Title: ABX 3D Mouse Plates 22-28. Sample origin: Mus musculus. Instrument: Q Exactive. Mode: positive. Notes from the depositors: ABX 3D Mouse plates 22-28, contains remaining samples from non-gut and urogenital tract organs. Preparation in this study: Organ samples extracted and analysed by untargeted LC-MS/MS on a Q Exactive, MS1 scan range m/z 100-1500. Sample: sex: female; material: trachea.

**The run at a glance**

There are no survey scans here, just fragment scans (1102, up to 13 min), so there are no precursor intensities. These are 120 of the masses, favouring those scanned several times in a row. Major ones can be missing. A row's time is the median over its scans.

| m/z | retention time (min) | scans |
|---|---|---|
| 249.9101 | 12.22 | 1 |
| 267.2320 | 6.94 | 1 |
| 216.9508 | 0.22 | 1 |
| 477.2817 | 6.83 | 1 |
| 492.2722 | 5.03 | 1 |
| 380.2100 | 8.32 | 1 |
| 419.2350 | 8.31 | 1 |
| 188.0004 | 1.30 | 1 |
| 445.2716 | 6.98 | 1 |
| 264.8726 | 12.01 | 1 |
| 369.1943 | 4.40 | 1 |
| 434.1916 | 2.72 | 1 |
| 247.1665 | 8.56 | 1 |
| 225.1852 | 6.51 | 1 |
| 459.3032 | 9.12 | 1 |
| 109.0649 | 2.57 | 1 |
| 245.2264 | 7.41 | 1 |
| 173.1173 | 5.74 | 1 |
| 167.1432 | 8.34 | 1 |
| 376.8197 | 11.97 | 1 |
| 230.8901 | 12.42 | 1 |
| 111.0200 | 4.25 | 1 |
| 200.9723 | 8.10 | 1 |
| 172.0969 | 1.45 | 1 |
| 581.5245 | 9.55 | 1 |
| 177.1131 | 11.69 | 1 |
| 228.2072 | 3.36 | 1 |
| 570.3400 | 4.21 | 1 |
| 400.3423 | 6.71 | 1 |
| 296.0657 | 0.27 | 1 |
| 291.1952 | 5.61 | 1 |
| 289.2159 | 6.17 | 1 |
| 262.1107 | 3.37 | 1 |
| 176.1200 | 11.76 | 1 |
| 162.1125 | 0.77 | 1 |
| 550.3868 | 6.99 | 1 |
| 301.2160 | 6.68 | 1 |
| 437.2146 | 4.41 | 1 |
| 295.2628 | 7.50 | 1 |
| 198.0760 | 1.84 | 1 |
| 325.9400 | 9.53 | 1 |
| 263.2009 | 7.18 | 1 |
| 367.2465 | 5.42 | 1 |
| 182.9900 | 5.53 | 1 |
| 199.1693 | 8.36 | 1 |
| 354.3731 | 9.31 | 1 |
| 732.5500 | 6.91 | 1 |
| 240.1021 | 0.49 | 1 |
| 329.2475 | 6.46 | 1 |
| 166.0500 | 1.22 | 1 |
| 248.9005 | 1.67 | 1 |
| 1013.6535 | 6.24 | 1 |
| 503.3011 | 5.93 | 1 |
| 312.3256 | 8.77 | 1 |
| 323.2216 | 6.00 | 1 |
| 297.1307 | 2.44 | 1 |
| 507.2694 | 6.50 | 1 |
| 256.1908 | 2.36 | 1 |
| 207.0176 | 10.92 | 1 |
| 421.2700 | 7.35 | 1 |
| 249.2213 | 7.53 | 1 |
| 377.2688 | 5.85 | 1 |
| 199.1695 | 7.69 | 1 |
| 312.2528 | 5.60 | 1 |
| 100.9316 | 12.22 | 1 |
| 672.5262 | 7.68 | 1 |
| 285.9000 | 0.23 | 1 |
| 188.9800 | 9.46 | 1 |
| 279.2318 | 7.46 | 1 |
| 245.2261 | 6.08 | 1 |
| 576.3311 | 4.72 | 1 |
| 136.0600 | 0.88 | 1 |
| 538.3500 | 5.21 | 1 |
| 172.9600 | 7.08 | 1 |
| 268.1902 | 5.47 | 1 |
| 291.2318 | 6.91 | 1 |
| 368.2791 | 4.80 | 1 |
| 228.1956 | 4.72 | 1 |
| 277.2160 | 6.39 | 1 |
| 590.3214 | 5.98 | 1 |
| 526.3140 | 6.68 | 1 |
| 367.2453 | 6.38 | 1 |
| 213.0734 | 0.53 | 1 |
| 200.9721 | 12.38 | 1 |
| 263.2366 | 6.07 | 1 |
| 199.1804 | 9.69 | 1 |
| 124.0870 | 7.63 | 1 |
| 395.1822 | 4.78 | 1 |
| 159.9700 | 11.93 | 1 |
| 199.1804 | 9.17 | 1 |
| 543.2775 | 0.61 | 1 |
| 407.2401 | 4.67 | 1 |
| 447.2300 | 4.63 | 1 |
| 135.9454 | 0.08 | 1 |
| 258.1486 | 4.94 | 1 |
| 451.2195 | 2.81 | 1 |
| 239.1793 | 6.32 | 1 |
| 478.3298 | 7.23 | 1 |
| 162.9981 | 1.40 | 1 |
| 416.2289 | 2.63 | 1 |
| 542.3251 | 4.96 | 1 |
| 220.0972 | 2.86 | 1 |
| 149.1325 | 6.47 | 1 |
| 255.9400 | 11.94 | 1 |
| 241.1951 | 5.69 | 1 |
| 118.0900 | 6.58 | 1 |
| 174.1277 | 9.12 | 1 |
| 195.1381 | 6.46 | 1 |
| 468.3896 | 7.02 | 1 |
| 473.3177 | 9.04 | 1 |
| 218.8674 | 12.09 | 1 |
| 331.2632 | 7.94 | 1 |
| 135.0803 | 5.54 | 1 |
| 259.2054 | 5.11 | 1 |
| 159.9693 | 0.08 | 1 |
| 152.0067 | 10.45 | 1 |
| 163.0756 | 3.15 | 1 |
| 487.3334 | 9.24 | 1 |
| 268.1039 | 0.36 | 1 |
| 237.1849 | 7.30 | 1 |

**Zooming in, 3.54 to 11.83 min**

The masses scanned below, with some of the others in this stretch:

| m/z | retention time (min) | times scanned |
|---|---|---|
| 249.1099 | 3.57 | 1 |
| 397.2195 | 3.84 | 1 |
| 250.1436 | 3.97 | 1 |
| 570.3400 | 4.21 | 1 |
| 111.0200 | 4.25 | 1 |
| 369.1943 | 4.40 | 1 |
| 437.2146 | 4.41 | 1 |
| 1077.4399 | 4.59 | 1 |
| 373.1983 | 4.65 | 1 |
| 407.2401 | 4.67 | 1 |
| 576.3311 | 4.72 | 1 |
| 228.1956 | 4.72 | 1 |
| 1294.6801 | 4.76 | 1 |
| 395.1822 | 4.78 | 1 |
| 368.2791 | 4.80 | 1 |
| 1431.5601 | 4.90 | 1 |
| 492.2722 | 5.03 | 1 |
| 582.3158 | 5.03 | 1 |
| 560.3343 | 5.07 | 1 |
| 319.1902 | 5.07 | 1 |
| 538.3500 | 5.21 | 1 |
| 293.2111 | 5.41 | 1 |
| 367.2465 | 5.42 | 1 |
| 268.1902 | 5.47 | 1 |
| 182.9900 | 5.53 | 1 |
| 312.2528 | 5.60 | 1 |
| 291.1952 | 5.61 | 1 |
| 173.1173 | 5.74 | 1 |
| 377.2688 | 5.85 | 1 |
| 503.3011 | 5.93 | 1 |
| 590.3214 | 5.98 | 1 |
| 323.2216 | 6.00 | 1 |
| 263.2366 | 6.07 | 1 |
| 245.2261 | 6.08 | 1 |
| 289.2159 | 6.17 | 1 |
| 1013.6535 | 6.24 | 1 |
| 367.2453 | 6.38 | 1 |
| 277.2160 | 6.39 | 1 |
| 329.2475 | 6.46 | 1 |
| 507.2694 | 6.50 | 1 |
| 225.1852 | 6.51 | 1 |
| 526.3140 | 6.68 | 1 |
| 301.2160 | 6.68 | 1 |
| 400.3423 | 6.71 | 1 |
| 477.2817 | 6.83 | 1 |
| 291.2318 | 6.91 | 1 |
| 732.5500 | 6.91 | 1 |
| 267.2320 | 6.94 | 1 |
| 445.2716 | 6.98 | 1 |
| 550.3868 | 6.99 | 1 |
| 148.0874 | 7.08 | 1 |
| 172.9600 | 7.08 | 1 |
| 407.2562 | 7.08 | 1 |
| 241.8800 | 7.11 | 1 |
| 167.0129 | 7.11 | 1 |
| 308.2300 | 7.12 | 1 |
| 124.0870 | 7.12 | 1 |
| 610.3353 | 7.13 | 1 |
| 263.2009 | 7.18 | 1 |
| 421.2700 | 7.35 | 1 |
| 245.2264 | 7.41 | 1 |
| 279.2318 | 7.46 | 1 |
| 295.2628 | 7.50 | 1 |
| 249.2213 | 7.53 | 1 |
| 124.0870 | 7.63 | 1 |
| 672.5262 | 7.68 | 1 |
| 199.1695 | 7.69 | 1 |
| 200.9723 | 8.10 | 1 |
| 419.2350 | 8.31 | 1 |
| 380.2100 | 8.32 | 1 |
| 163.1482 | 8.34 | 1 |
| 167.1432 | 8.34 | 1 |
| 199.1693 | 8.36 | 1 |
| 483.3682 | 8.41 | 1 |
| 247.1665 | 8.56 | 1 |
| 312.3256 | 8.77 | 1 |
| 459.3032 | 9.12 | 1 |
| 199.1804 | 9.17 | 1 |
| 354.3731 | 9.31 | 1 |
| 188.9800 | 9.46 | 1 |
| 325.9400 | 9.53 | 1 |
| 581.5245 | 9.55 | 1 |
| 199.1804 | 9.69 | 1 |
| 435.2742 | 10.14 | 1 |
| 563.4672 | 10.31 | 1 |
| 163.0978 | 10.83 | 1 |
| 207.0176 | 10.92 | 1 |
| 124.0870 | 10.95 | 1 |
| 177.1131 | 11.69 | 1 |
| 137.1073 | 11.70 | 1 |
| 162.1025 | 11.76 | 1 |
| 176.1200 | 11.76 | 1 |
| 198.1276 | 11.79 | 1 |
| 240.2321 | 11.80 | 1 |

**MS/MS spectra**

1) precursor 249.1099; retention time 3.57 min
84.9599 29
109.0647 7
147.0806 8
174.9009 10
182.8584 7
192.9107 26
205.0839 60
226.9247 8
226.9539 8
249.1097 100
The ion is C12H18NaO4+. Another ion of the same compound would help confirm this.

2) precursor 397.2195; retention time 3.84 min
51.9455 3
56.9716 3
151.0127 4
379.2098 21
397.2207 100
Ion formula probably C19H34NaO7+. Estimated probability 0.89.
Peak formulas, by exact mass:
  397.2207 precursor
  379.2098 C19H32NaO6+ (H2O lost)

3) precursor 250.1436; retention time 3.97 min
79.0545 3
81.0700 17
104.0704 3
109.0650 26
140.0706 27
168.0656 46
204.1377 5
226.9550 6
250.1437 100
The ion is C14H20NO3+. Estimated probability 1.00.
Peak formulas, by exact mass:
  250.1437 precursor
  204.1377 C13H18NO+ (CH2O2 lost)
  168.0656 C8H10NO3+ (C6H10 lost)
  140.0706 C7H10NO2+
  109.0650 C7H9O+
  104.0704 C4H10NO2+
  81.0700 C6H9+
  79.0545 C6H7+

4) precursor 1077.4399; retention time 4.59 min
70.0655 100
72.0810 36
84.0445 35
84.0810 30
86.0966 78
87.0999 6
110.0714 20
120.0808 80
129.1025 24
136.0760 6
By mass alone: 136.0760 C8H10NO+, 129.1025 C6H13N2O+, 120.0808 C8H10N+, 110.0714 C5H8N3+, 86.0966 C5H12N+, 84.0810 C5H10N+, 84.0445 C4H6NO+, 72.0810 C4H10N+, 70.0655 C4H8N+. Often a marker: 120.0808 (phenylalanine immonium), 110.0714 (histidine immonium), 86.0966 (leucine or isoleucine immonium); isomers are possible. Formula: undetermined. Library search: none.

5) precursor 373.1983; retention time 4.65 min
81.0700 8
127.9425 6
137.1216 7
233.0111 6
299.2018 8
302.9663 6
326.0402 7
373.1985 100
Ion formula probably C20H30NaO5+.

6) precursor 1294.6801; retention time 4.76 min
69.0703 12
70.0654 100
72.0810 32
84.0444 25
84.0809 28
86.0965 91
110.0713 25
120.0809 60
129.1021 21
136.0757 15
By mass alone: 136.0757 C8H10NO+, 129.1021 C6H13N2O+, 120.0809 C8H10N+, 110.0713 C5H8N3+, 86.0965 C5H12N+, 84.0809 C5H10N+, 84.0444 C4H6NO+, 72.0810 C4H10N+, 70.0654 C4H8N+, 69.0703 C5H9+. Often a marker: 120.0809 (phenylalanine immonium), 110.0713 (histidine immonium), 84.0809 (lysine or pipecolate immonium); isomers are possible. Formula: undetermined. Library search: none.

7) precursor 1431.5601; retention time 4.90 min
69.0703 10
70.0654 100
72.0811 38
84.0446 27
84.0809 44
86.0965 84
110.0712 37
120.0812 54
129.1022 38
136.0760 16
By mass alone: 136.0760 C8H10NO+, 129.1022 C6H13N2O+, 120.0812 C8H10N+, 110.0712 C5H8N3+, 86.0965 C5H12N+, 84.0809 C5H10N+, 84.0446 C4H6NO+, 72.0811 C4H10N+, 70.0654 C4H8N+, 69.0703 C5H9+. Often a marker: 136.0760 (tyrosine immonium), 120.0812 (phenylalanine immonium), 110.0712 (histidine immonium); isomers are possible. Formula: undetermined. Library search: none.

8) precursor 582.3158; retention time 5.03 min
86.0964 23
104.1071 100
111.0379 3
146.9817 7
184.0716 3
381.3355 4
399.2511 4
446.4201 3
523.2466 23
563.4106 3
Probably PC 20:3, C28H50NO8P, as [M+Na]+. Estimated probability 0.75.
Peak formulas, by exact mass:
  146.9817 C2H5NaO4P+
  104.1071 C5H14NO+
  86.0964 C5H12N+

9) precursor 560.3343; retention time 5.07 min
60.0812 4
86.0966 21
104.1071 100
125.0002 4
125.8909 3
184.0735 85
Appears at about the same time as scan 8, and the two masses fit one molecule, C28H50NO8P, as [M+Na]+ there and [M+H]+ here. The ion is then C28H51NO8P+.
Peak formulas, by exact mass:
  184.0735 C5H15NO4P+
  125.0002 C2H6O4P+
  104.1071 C5H14NO+
  86.0966 C5H12N+
  60.0812 C3H10N+

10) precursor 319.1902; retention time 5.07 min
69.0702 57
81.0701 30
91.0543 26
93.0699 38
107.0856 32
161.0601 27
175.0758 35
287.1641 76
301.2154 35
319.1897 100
The ion is C19H27O4+. Estimated probability 0.98.
Peak formulas, by exact mass:
  319.1897 precursor
  287.1641 C18H23O3+ (CH4O lost)
  175.0758 C11H11O2+
  161.0601 C10H9O2+
  107.0856 C8H11+
  93.0699 C7H9+
  91.0543 C7H7+
  81.0701 C6H9+
  69.0702 C5H9+

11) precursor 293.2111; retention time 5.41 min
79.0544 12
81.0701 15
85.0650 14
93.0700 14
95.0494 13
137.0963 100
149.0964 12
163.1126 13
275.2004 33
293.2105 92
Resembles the [M+H-H2O]+ spectrum of FA 18:3;O (m/z 277.2162); the precursor differs by +O. Ion formula C18H29O3+. The scaffold is a hypothesis.
Peak formulas, by exact mass:
  293.2105 precursor
  163.1126 C11H15O+
  149.0964 C10H13O+
  137.0963 C9H13O+
  95.0494 C6H7O+
  93.0700 C7H9+
  85.0650 C5H9O+
  81.0701 C6H9+
  79.0544 C6H7+

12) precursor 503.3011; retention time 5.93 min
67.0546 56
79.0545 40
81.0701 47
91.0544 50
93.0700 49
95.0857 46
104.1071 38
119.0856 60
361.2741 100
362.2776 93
By mass alone: 119.0856 C9H11+, 104.1071 C5H14NO+, 95.0857 C7H11+, 93.0700 C7H9+, 91.0544 C7H7+, 81.0701 C6H9+, 79.0545 C6H7+, 67.0546 C5H7+. Often a marker: 104.1071 (choline), 91.0544 (benzyl or tropylium); isomers are possible. Formula: undetermined. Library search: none.

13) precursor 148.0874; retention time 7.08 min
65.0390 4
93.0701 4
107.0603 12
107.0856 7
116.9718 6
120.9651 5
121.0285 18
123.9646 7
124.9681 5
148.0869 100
The ion is C8H10N3+. A better scan would help confirm this.

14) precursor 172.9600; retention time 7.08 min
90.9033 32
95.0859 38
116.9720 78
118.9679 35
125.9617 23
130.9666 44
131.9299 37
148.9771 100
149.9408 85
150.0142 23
Likely inorganic or metal-containing ion. Estimated probability 0.80.

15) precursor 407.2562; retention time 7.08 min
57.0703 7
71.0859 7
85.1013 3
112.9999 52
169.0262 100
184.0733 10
Ion C20H40O6P+, likely [M+H]+ of C20H39O6P; structure open. Estimated probability 0.81.
Ranked candidates:
  CCCCCCCCCCCCCCCC(=O)OCC1COP(=O)(OC)O1 as [M+H]+ (in silico) 16%
  CCCCCCCCCCCCCCCC(=O)OCC(O)COP(=O)(O)OC as [M+H-H2O]+ 9%
  none of these 75%
Peak formulas, by exact mass:
  169.0262 C4H10O5P+
  112.9999 CH6O4P+
  71.0859 C5H11+
  57.0703 C4H9+

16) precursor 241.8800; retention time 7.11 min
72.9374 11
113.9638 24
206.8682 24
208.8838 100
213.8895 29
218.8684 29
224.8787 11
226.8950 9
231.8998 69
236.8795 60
Likely inorganic or metal-containing ion. Estimated probability 0.80.

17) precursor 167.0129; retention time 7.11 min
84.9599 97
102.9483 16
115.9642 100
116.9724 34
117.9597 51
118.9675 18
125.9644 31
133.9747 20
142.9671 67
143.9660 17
Likely inorganic or metal-containing ion. Estimated probability 0.80.

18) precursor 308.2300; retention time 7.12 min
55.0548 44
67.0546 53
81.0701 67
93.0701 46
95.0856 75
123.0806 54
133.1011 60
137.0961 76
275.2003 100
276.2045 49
Ion formula probably C19H31O3+. What was isolated is the M+1 isotope of that ion. Estimated probability 0.81.

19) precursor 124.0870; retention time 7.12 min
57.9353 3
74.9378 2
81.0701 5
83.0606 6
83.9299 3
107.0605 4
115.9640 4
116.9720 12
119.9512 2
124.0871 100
The ion is C6H10N3+.

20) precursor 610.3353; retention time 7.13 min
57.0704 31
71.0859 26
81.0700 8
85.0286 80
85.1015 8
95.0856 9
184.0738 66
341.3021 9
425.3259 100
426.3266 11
Tentatively the lipid PS 22:1;O (C28H52NO11P, [M+H]+). Estimated probability 0.83.
Peak formulas, by exact mass:
  425.3259 C25H45O5+
  184.0738 C5H15NO4P+
  95.0856 C7H11+
  85.1015 C6H13+
  85.0286 C4H5O2+
  81.0700 C6H9+
  71.0859 C5H11+
  57.0704 C4H9+

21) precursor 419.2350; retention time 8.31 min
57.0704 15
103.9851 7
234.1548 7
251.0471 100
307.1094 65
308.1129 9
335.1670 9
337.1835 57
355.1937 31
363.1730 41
Ion formula probably C24H36O4P+. Possibly formed in the source. Estimated probability 0.56.
Peak formulas, by exact mass:
  363.1730 C20H28O4P+ (C4H8 lost)
  307.1094 C16H20O4P+
  251.0471 C12H12O4P+
  57.0704 C4H9+

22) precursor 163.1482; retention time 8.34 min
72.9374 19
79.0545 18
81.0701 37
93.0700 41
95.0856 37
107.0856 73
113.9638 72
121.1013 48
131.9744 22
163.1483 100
The ion is C12H19+. Estimated probability 0.99.
Peak formulas, by exact mass:
  163.1483 precursor
  121.1013 C9H13+ (C3H6 lost)
  107.0856 C8H11+ (C4H8 lost)
  95.0856 C7H11+ (C5H8 lost)
  93.0700 C7H9+ (C5H10 lost)
  81.0701 C6H9+ (C6H10 lost)
  79.0545 C6H7+ (C6H12 lost)

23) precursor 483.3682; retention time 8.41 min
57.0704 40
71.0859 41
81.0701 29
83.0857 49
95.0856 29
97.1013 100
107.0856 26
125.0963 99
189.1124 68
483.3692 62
Ion formula probably C28H51O6+. Another ion of the same compound would help confirm this. Estimated probability 0.73.
Peak formulas, by exact mass:
  483.3692 precursor
  189.1124 C9H17O4+
  125.0963 C8H13O+
  107.0856 C8H11+
  97.1013 C7H13+
  95.0856 C7H11+
  83.0857 C6H11+
  81.0701 C6H9+
  71.0859 C5H11+
  57.0704 C4H9+

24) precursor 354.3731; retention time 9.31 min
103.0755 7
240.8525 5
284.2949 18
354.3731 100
The ion is C23H48NO+. Estimated probability 0.97.
Ranked candidates for C23H47NO [M+H]+:
  N-pentan-3-yloctadecanamide, CCCCCCCCCCCCCCCCCC(=O)NC(CC)CC 11%
  N-(3-methylbutan-2-yl)octadecanamide, CCCCCCCCCCCCCCCCCC(=O)NC(C)C(C)C 5%
  amylamine-C18:0, CCCCCCCCCCCCCCCCCC(=O)NCCCCC 4%
  N-(3-methylbutyl)octadecanamide, CCCCCCCCCCCCCCCCCC(=O)NCCC(C)C 3%
  none of these 77%
Peak formulas, by exact mass:
  354.3731 precursor
  284.2949 C18H38NO+ (C5H10 lost)

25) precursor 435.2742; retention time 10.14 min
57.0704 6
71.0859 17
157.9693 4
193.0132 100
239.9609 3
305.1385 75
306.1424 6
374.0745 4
Ion C25H39O6+, likely [M+H]+ of C25H38O6; structure open. Estimated probability 0.98. Likely class: Benzene and substituted derivatives.
Ranked candidates for C25H38O6 [M+H]+:
  2,5-bis(2-ethylhexoxycarbonyl)benzoic acid, CCCCC(CC)COC(=O)c1ccc(C(=O)OCC(CC)CCCC)c(C(=O)O)c1 10%
  2,4-Di-(2-ethylhexyl) trimellitate, CCCCC(CC)COC(=O)c1ccc(C(=O)O)c(C(=O)OCC(CC)CCCC)c1 6%
  3,4-bis(2-ethylhexoxycarbonyl)benzoic acid, CCCCC(CC)COC(=O)c1ccc(C(=O)O)cc1C(=O)OCC(CC)CCCC 6%
  2,5-bis(octoxycarbonyl)benzoic acid, CCCCCCCCOC(=O)c1ccc(C(=O)OCCCCCCCC)c(C(=O)O)c1 4%
  none of these 74%
Peak formulas, by exact mass:
  305.1385 C17H21O5+
  193.0132 C9H5O5+
  71.0859 C5H11+
  57.0704 C4H9+

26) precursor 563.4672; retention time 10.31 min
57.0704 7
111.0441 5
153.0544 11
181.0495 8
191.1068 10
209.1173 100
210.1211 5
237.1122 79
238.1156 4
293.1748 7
The ion is C35H63O5+. Estimated probability 0.98.
Peak formulas, by exact mass:
  293.1748 C17H25O4+
  237.1122 C13H17O4+
  209.1173 C12H17O3+
  191.1068 C12H15O2+
  181.0495 C9H9O4+
  153.0544 C8H9O3+
  111.0441 C6H7O2+
  57.0704 C4H9+

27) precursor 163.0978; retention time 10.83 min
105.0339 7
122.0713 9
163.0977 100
The ion is C8H11N4+. Estimated probability 0.97.
Peak formulas, by exact mass:
  163.0977 precursor
  122.0713 C6H8N3+ (C2H3N lost)

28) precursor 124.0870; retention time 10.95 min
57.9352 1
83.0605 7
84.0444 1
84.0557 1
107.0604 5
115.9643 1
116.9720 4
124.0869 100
The ion is C6H10N3+. Estimated probability 1.00. Likely class: Diazines.
Peak formulas, by exact mass:
  124.0869 precursor
  107.0604 C6H7N2+ (NH3 lost)
  84.0557 C3H6N3+ (C3H4 lost)
  83.0605 C4H7N2+ (C2H3N lost)

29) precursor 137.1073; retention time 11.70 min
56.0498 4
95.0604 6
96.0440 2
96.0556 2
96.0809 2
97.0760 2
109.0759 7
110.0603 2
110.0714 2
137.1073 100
The ion is C8H13N2+. Estimated probability 0.98.
Ranked candidates for C8H12N2 [M+H]+:
  2-ethyl-3,5-dimethylpyrazine, CCc1ncc(C)nc1C 14%
  2,3,5,6-Tetramethylpyrazine, Cc1nc(C)c(C)nc1C 6%
  3-Ethyl-2,5-dimethylpyrazine, CCc1nc(C)cnc1C 6%
  2-Isopropyl-5-methylpyrazine, Cc1cnc(C(C)C)cn1 4%
  5-Ethyl-2,3-dimethylpyrazine, CCc1cnc(C)c(C)n1 3%
  none of these 67%
Peak formulas, by exact mass:
  137.1073 precursor
  109.0759 C6H9N2+ (C2H4 lost)
  97.0760 C5H9N2+ (C3H4 lost)
  96.0809 C6H10N+ (C2H3N lost)
  95.0604 C5H7N2+ (C3H6 lost)
  56.0498 C3H6N+ (C5H7N lost)

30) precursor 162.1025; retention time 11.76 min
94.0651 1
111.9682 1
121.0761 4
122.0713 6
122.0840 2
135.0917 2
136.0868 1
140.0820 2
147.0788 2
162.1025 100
The ion is C9H12N3+. Estimated probability 1.00.
Peak formulas, by exact mass:
  162.1025 precursor
  147.0788 C8H9N3+•
  136.0868 C7H10N3+ (C2H2 lost)
  135.0917 C8H11N2+ (HCN lost)
  122.0840 C7H10N2+•
  122.0713 C6H8N3+ (C3H4 lost)
  121.0761 C7H9N2+ (C2H3N lost)
  94.0651 C6H8N+ (C3H4N2 lost)

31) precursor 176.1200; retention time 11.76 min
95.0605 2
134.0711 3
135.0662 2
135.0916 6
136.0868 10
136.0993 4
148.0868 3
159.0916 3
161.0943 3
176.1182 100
The ion is C10H14N3+. Estimated probability 0.92.
Peak formulas, by exact mass:
  176.1182 precursor
  161.0943 C9H11N3+•
  159.0916 C10H11N2+ (NH3 lost)
  148.0868 C8H10N3+ (C2H4 lost)
  136.0993 C8H12N2+•
  136.0868 C7H10N3+ (C3H4 lost)
  135.0916 C8H11N2+ (C2H3N lost)
  134.0711 C7H8N3+ (C3H6 lost)
  95.0605 C5H7N2+ (C5H7N lost)

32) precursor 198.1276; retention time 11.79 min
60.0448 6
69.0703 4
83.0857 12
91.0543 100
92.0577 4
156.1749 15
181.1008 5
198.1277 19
The ion is C14H16N+. Estimated probability 1.00. Likely class: Benzene and substituted derivatives.
Peak formulas, by exact mass:
  198.1277 precursor
  181.1008 C14H13+ (NH3 lost)
  91.0543 C7H7+
  83.0857 C6H11+
  69.0703 C5H9+

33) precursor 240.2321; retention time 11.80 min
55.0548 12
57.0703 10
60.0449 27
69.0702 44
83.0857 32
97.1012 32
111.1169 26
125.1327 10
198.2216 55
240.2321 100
The ion is C15H30NO+. Estimated probability 1.00.
Peak formulas, by exact mass:
  240.2321 precursor
  198.2216 C13H28N+ (C2H2O lost)
  125.1327 C9H17+
  111.1169 C8H15+
  97.1012 C7H13+
  83.0857 C6H11+
  69.0702 C5H9+
  60.0449 C2H6NO+
  57.0703 C4H9+
  55.0548 C4H7+

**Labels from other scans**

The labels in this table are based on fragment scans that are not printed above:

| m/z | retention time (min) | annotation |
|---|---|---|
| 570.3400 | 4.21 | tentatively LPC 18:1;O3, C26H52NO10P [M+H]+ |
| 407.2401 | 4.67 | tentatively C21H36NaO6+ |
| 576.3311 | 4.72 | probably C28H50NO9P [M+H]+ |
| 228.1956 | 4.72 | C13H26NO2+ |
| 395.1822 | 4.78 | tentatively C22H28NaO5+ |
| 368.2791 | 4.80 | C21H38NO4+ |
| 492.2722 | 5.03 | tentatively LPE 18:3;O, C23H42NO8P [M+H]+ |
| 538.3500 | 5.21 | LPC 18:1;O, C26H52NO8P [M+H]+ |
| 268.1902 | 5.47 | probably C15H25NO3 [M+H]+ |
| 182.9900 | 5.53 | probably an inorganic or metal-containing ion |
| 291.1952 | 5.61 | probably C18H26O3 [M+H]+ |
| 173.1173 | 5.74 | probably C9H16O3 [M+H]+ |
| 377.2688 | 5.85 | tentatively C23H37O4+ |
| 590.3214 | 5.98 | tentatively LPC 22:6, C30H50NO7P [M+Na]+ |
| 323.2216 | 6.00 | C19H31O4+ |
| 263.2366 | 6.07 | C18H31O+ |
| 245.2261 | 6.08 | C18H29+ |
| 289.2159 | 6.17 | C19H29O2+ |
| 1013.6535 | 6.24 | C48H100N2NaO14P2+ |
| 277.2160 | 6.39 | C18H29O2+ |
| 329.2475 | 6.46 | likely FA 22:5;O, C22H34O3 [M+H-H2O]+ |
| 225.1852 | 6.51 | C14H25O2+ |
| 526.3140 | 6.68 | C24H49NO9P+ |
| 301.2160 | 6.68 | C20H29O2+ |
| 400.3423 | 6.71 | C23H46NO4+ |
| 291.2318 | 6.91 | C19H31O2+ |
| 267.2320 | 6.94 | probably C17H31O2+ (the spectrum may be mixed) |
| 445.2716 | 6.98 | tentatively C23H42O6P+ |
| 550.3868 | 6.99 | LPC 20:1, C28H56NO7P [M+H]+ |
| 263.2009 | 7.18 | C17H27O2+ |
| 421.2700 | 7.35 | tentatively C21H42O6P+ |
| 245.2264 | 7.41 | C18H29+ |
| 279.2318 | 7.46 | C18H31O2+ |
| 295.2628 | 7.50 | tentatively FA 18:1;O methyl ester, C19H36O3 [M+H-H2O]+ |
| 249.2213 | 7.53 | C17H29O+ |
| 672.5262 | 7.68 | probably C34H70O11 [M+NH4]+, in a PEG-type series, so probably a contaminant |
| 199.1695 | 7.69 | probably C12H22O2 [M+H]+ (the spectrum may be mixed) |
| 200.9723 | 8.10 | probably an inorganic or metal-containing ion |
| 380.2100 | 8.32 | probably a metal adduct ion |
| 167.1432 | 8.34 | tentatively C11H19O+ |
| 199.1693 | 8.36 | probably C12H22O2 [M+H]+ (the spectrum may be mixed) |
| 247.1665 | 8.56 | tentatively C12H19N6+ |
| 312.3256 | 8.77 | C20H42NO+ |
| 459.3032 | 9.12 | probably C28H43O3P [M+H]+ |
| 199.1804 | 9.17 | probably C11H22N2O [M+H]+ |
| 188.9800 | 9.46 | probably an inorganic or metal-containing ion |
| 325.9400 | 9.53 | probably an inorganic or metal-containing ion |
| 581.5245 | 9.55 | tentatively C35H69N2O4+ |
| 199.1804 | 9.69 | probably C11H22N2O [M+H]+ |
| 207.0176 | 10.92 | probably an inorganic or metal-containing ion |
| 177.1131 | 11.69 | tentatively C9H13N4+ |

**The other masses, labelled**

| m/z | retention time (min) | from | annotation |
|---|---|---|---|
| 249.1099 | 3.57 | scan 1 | probably C12H18NaO4+ |
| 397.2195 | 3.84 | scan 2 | tentatively C19H34NaO7+ |
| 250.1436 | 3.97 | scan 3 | C14H20NO3+ |
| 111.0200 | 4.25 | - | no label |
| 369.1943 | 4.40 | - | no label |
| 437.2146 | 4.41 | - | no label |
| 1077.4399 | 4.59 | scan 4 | no label |
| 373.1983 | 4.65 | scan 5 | tentatively C20H30NaO5+ |
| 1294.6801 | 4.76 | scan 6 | no label |
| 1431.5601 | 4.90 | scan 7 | no label |
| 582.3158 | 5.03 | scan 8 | likely PC 20:3, C28H50NO8P [M+Na]+ |
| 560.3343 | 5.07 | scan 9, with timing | probably [M+H]+ of the molecule that gives 582.3158 (likely PC 20:3) |
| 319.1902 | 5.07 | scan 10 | C19H27O4+ |
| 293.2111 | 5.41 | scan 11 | C18H29O3+ |
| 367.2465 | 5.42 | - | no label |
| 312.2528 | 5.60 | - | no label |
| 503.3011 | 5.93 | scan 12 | no label |
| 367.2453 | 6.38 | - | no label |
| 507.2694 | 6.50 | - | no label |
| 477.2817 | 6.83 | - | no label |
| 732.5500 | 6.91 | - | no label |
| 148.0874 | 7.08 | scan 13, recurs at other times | probably C8H10N3+ (perhaps background, or a peak's tail) |
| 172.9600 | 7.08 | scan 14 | probably an inorganic or metal-containing ion |
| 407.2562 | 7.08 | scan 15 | probably C20H39O6P [M+H]+ |
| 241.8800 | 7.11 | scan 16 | probably an inorganic or metal-containing ion |
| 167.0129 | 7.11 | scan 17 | probably an inorganic or metal-containing ion |
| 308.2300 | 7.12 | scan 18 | perhaps an isotope peak of C19H31O3+ |
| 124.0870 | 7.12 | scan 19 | probably C6H10N3+ |
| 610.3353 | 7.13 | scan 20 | tentatively PS 22:1;O, C28H52NO11P [M+H]+ |
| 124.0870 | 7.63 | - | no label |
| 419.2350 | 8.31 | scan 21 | tentatively C24H36O4P+ |
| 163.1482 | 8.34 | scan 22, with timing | probably [M+H-2H2O]+ of the molecule that gives 199.1693 (C12H22O2) |
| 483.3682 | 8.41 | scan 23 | tentatively C28H51O6+ |
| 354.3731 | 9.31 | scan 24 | C23H48NO+ |
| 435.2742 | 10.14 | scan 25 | probably C25H38O6 [M+H]+ |
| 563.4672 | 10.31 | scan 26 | C35H63O5+ |
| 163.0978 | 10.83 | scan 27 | C8H11N4+ |
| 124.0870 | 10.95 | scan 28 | C6H10N3+ |
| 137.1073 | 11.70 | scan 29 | C8H13N2+ |
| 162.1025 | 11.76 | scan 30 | C9H12N3+ |
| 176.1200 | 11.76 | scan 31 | C10H14N3+ |
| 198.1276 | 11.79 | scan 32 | C14H16N+ |
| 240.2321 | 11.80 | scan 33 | C15H30NO+ |

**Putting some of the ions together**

- At 5.03 min, 2 masses probably come from one molecule, likely PC 20:3 (C28H50NO8P): 582.3158 [M+Na]+ and 560.3343 [M+H]+.
- At 8.36 min, 2 masses probably come from one molecule, C12H22O2: 199.1693 [M+H]+ and 163.1482 [M+H-2H2O]+.